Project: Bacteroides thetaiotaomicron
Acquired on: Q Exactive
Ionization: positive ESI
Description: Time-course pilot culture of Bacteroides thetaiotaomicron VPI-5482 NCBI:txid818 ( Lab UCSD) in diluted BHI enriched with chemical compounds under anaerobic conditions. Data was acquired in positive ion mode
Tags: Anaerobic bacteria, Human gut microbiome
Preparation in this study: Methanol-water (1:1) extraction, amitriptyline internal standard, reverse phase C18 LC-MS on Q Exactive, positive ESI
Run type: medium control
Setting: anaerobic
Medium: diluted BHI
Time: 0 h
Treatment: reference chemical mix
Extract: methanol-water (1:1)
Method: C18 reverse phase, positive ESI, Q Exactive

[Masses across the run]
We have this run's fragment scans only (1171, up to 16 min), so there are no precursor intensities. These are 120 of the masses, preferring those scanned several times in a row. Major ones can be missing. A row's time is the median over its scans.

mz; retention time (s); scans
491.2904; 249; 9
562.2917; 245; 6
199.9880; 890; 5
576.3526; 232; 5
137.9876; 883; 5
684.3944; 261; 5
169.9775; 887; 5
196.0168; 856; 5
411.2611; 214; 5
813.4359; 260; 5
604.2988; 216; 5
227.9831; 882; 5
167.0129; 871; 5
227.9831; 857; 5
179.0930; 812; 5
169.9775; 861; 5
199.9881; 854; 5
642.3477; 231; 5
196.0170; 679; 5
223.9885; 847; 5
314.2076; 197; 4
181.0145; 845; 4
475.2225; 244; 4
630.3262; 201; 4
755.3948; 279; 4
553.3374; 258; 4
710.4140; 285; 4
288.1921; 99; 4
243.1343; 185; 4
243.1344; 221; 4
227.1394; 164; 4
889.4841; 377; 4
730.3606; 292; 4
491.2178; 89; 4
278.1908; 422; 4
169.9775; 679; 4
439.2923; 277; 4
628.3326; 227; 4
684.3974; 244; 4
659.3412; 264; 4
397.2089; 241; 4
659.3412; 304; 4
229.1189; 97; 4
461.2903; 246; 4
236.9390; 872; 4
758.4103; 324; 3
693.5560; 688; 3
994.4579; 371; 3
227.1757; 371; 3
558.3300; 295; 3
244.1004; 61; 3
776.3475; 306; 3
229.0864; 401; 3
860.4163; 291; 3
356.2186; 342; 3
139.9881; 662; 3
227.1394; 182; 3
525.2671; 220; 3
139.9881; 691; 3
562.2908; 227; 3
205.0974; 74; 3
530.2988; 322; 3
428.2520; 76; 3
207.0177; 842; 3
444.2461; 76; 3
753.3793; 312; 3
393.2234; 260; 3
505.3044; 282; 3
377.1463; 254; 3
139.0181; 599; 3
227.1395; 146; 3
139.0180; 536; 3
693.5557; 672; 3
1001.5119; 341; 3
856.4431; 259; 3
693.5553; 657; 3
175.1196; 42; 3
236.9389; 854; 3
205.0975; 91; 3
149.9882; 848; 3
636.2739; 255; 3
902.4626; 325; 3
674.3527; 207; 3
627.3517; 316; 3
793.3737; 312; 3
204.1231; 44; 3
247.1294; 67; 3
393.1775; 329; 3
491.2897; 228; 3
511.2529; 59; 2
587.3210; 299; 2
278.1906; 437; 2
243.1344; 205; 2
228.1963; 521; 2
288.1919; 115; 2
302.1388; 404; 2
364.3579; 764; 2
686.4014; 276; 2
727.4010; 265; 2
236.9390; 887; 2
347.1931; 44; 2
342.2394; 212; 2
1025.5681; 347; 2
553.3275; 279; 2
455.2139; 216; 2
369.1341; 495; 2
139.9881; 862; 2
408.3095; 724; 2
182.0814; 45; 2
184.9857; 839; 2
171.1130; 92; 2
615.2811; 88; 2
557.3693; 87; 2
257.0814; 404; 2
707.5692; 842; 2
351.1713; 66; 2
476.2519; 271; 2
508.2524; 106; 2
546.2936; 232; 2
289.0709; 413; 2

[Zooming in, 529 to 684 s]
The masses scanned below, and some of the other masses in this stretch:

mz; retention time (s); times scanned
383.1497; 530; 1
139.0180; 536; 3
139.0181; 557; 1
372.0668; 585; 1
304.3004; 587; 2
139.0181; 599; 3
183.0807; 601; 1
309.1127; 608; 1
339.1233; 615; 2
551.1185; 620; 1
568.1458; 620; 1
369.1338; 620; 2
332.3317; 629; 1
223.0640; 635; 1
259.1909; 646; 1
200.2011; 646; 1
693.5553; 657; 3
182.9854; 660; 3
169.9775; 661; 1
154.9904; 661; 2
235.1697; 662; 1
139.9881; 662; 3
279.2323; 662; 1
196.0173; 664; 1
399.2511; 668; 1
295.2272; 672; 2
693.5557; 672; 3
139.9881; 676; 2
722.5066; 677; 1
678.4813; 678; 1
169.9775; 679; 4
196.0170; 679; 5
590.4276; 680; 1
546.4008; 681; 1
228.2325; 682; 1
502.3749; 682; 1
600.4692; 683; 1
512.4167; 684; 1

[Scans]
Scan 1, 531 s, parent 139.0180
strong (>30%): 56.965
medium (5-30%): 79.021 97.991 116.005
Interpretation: Reads as calcium adduct ion (CaC4H7N2O+).

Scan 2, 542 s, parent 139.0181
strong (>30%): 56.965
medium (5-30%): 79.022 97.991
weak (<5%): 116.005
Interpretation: Reads as calcium adduct ion (CaC4H7N2O+).

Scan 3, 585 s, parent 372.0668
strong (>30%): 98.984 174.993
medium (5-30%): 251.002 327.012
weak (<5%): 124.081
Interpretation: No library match. Formula candidates: C9H20NNaO11P+, score 0.26.

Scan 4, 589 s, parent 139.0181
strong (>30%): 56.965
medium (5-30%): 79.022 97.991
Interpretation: Reads as calcium adduct ion (CaC4H7N2O+).

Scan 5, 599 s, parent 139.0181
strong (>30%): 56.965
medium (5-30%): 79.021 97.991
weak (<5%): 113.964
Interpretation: Reads as calcium adduct ion (CaC4H7N2O+).

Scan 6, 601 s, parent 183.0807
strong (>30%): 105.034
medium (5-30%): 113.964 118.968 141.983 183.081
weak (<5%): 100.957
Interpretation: Tentatively Benzophenone, O=C(c1ccccc1)c1ccccc1 (C13H10O, [M+H]+). The call may need more than this one scan.
Candidates for C13H10O [M+H]+, with the chance of each: Benzophenone, O=C(c1ccccc1)c1ccccc1 (0.58) | 1-phenylhepta-3,5-diyn-1-one, CC#CC#CCC(=O)c1ccccc1 (0.03) | other (0.39)
Assigned peaks: 105.034: C7H5O+ | 183.081: C13H11O+ precursor

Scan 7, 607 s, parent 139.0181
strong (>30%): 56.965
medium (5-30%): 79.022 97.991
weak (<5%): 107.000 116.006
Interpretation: Reads as calcium adduct ion (CaC4H7N2O+).

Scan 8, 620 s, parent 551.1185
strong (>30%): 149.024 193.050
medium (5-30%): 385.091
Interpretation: Likely O=C(O)c1ccc(C(=O)OCCOC(=O)c2ccc(C(=O)OCCOC(=O)c3ccc(C(=O)O)cc3)cc2)cc1 (C28H22O12, [M+H]+). Likely class: Carboxylic acids and derivatives.
Candidates for C28H22O12 [M+H]+, with the chance of each: O=C(O)c1ccc(C(=O)OCCOC(=O)c2ccc(C(=O)OCCOC(=O)c3ccc(C(=O)O)cc3)cc2)cc1 (0.74) | other (0.26)
Assigned peaks: 149.024: C8H5O3+ (*C(=O)c1ccc(C(=O)O)cc1) | 193.050: C10H9O4+ (*CCOC(=O)c1ccc(C(=O)O)cc1) | 385.091: C20H17O8+ (*CCOC(=O)c1ccc(C(=O)OCCOC(=O)c2ccc(C(=O)O)cc2)cc1)

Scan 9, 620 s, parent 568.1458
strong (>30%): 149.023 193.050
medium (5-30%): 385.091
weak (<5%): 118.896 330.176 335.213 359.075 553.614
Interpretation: Appears at about the same time as scan 8, and the two masses fit one molecule, C28H22O12, as [M+H]+ there and [M+NH4]+ here. [M+NH4]+ of C28H22O12; a weak lead is O=C(O)c1ccc(C(=O)OCCOC(=O)c2ccc(C(=O)OCCOC(=O)c3ccc(C(=O)O)cc3)cc2)cc1 or something close to it. Likely class: Carboxylic acids and derivatives.
Candidates for C28H22O12 [M+NH4]+, with the chance of each: O=C(O)c1ccc(C(=O)OCCOC(=O)c2ccc(C(=O)OCCOC(=O)c3ccc(C(=O)O)cc3)cc2)cc1 (0.35) | O=C(O)c1ccccc1C(=O)OCCOC(=O)c1ccccc1C(=O)OCCOC(=O)c1ccccc1C(=O)O (in silico) (0.04) | other (0.61)
Assigned peaks: 149.023: C8H5O3+ | 193.050: C10H9O4+ | 385.091: C20H17O8+

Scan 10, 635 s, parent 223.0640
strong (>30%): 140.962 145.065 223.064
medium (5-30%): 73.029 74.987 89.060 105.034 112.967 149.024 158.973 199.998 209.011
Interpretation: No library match. No formula scored well. Fragments with one fitting formula: 89.060 C4H9O2+, 73.029 C3H5O2+. Often a marker: 89.060 (polyethylene glycol unit); isomers are possible.

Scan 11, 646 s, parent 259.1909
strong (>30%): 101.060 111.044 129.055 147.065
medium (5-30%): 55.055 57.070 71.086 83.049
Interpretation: [M+H]+ of C14H26O4; probably Mono(2-ethylhexyl) adipate, CCCCC(CC)COC(=O)CCCCC(=O)O or a near isomer. Likely class: Fatty Acyls.
Candidates for C14H26O4 [M+H]+, with the chance of each: Mono(2-ethylhexyl) adipate, CCCCC(CC)COC(=O)CCCCC(=O)O (0.40) | Diisobutyl adipate, CC(C)COC(=O)CCCCC(=O)OCC(C)C (0.04) | other (0.56)
Assigned peaks: 55.055: C4H7+ | 57.070: C4H9+ | 71.086: C5H11+ | 83.049: C5H7O+ | 101.060: C5H9O2+ | 111.044: C6H7O2+ | 129.055: C6H9O3+ | 147.065: C6H11O4+

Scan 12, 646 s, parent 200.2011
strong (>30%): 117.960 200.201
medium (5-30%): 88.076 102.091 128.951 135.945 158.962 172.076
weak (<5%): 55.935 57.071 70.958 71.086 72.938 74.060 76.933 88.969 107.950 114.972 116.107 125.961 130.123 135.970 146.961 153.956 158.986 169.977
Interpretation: Composition C12H26NO+; not identified further.

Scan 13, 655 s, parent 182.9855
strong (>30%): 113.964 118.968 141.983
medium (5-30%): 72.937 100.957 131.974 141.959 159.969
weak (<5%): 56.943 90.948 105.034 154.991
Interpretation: Reads as iron adduct ion (FeC5H7N2O2+).

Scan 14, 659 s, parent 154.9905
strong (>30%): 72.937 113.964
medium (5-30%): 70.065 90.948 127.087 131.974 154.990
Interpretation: Reads as inorganic or metal-containing ion.

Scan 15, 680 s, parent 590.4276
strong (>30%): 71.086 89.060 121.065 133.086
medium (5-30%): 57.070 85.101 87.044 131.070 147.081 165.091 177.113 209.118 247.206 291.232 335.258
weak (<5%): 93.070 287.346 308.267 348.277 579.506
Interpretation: Likely formula C31H56O9 ([M+NH4]+, ion C31H60NO9+).
Candidates for C31H56O9 [M+NH4]+, with the chance of each: CCCCCCCCCc1ccc(OCCOCCOCCOCCOCCOCCOCCOCCO)cc1 (0.42) | CCCCCCC(C)(C)c1ccc(OCCOCCOCCOCCOCCOCCOCCOCCO)cc1 (0.07) | CCC(C)CCC(CC)c1ccc(OCCOCCOCCOCCOCCOCCOCCOCCO)cc1 (0.03) | other (0.48)
Assigned peaks: 57.070: C4H9+ | 71.086: C5H11+ | 85.101: C6H13+ | 87.044: C4H7O2+ | 93.070: C7H9+ | 121.065: C8H9O+ | 131.070: C6H11O3+ | 147.081: C10H11O+ | 165.091: C10H13O2+ | 209.118: C12H17O3+ | 247.206: C17H27O+ | 291.232: C19H31O2+

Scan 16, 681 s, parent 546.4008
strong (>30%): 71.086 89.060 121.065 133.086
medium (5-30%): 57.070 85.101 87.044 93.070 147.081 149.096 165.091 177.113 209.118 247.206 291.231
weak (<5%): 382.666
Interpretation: Likely formula C29H52O8 ([M+NH4]+, ion C29H56NO8+). Likely class: Phenol ethers.
Candidates for C29H52O8 [M+NH4]+, with the chance of each: CCCCCCCCCc1ccc(OCCOCCOCCOCCOCCOCCOCCO)cc1 (0.49) | CCCCCCC(C)(C)c1ccc(OCCOCCOCCOCCOCCOCCOCCO)cc1 (0.06) | CCC(C)CCC(CC)c1ccc(OCCOCCOCCOCCOCCOCCOCCO)cc1 (0.05) | CC(C)CCCCCCc1ccc(OCCOCCOCCOCCOCCOCCOCCO)cc1 (0.03) | other (0.37)
Assigned peaks: 57.070: C4H9+ | 71.086: C5H11+ | 85.101: C6H13+ | 87.044: C4H7O2+ | 93.070: C7H9+ | 121.065: C8H9O+ | 147.081: C10H11O+ | 149.096: C10H13O+ | 165.091: C10H13O2+ | 209.118: C12H17O3+ | 247.206: C17H27O+ | 291.231: C19H31O2+

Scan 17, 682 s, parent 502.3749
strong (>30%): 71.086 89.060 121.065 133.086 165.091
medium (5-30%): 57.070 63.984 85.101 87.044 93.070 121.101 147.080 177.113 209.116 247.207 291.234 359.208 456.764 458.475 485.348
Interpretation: Composition C27H52NO7+; not identified further. Likely class: Benzene and substituted derivatives.
Assigned peaks: 57.070: C4H9+ | 71.086: C5H11+ | 85.101: C6H13+ | 87.044: C4H7O2+ | 93.070: C7H9+ | 121.065: C8H9O+ | 121.101: C9H13+ | 147.080: C10H11O+ | 165.091: C10H13O2+ | 247.207: C17H27O+ | 359.208: C18H31O7+ | 485.348: C27H49O7+

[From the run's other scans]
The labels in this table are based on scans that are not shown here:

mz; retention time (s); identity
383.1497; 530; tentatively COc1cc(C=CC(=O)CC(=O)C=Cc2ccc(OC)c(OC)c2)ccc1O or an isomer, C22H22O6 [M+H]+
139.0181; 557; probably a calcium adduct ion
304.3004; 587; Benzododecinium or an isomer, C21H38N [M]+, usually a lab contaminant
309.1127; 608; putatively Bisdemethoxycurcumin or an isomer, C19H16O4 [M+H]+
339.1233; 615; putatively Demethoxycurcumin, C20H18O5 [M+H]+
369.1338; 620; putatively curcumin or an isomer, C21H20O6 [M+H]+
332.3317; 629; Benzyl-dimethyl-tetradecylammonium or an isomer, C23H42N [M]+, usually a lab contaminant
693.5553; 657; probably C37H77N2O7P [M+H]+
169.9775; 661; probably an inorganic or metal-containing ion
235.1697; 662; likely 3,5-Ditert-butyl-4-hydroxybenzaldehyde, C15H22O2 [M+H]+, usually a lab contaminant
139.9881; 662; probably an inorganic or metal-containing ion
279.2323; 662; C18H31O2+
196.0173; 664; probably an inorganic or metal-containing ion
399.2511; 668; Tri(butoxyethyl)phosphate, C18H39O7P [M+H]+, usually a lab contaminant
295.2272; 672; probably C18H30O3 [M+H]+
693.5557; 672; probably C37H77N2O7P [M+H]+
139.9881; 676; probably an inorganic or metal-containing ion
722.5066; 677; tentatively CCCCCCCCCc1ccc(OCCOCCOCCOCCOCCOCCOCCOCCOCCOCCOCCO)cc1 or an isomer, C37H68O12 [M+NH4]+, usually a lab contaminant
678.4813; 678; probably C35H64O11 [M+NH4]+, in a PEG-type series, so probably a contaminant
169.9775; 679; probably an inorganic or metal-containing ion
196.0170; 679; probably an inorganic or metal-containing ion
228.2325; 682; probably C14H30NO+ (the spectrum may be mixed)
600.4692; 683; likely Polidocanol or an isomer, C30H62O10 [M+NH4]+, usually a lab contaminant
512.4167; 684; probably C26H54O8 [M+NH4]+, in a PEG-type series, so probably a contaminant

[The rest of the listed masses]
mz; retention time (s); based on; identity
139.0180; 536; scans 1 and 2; probably a calcium adduct ion
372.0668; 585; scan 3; unlabelled
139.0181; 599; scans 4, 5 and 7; probably a calcium adduct ion
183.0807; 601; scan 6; tentatively Benzophenone, C13H10O [M+H]+, usually a lab contaminant
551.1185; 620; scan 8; likely O=C(O)c1ccc(C(=O)OCCOC(=O)c2ccc(C(=O)OCCOC(=O)c3ccc(C(=O)O)cc3)cc2)cc1, C28H22O12 [M+H]+, usually a lab contaminant
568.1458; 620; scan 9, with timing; probably [M+NH4]+ of the molecule that gives 551.1185 (C28H22O12), usually a lab contaminant
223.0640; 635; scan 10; unlabelled
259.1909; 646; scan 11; likely Mono(2-ethylhexyl) adipate or an isomer, C14H26O4 [M+H]+, usually a lab contaminant
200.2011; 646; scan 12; probably C12H26NO+
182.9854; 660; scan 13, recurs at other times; probably an iron adduct ion (perhaps background, or a peak's tail)
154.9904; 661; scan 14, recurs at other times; probably an inorganic or metal-containing ion (perhaps background, or a peak's tail)
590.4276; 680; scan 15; probably C31H56O9 [M+NH4]+, in a PEG-type series, so probably a contaminant
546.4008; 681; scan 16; probably C29H52O8 [M+NH4]+, in a PEG-type series, so probably a contaminant
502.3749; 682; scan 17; C27H52NO7+, in a PEG-type series, so probably a contaminant

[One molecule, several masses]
- At 620 s, 2 masses probably come from one molecule, likely O=C(O)c1ccc(C(=O)OCCOC(=O)c2ccc(C(=O)OCCOC(=O)c3ccc(C(=O)O)cc3)cc2)cc1 (C28H22O12), usually a lab contaminant: 551.1185 [M+H]+ and 568.1458 [M+NH4]+.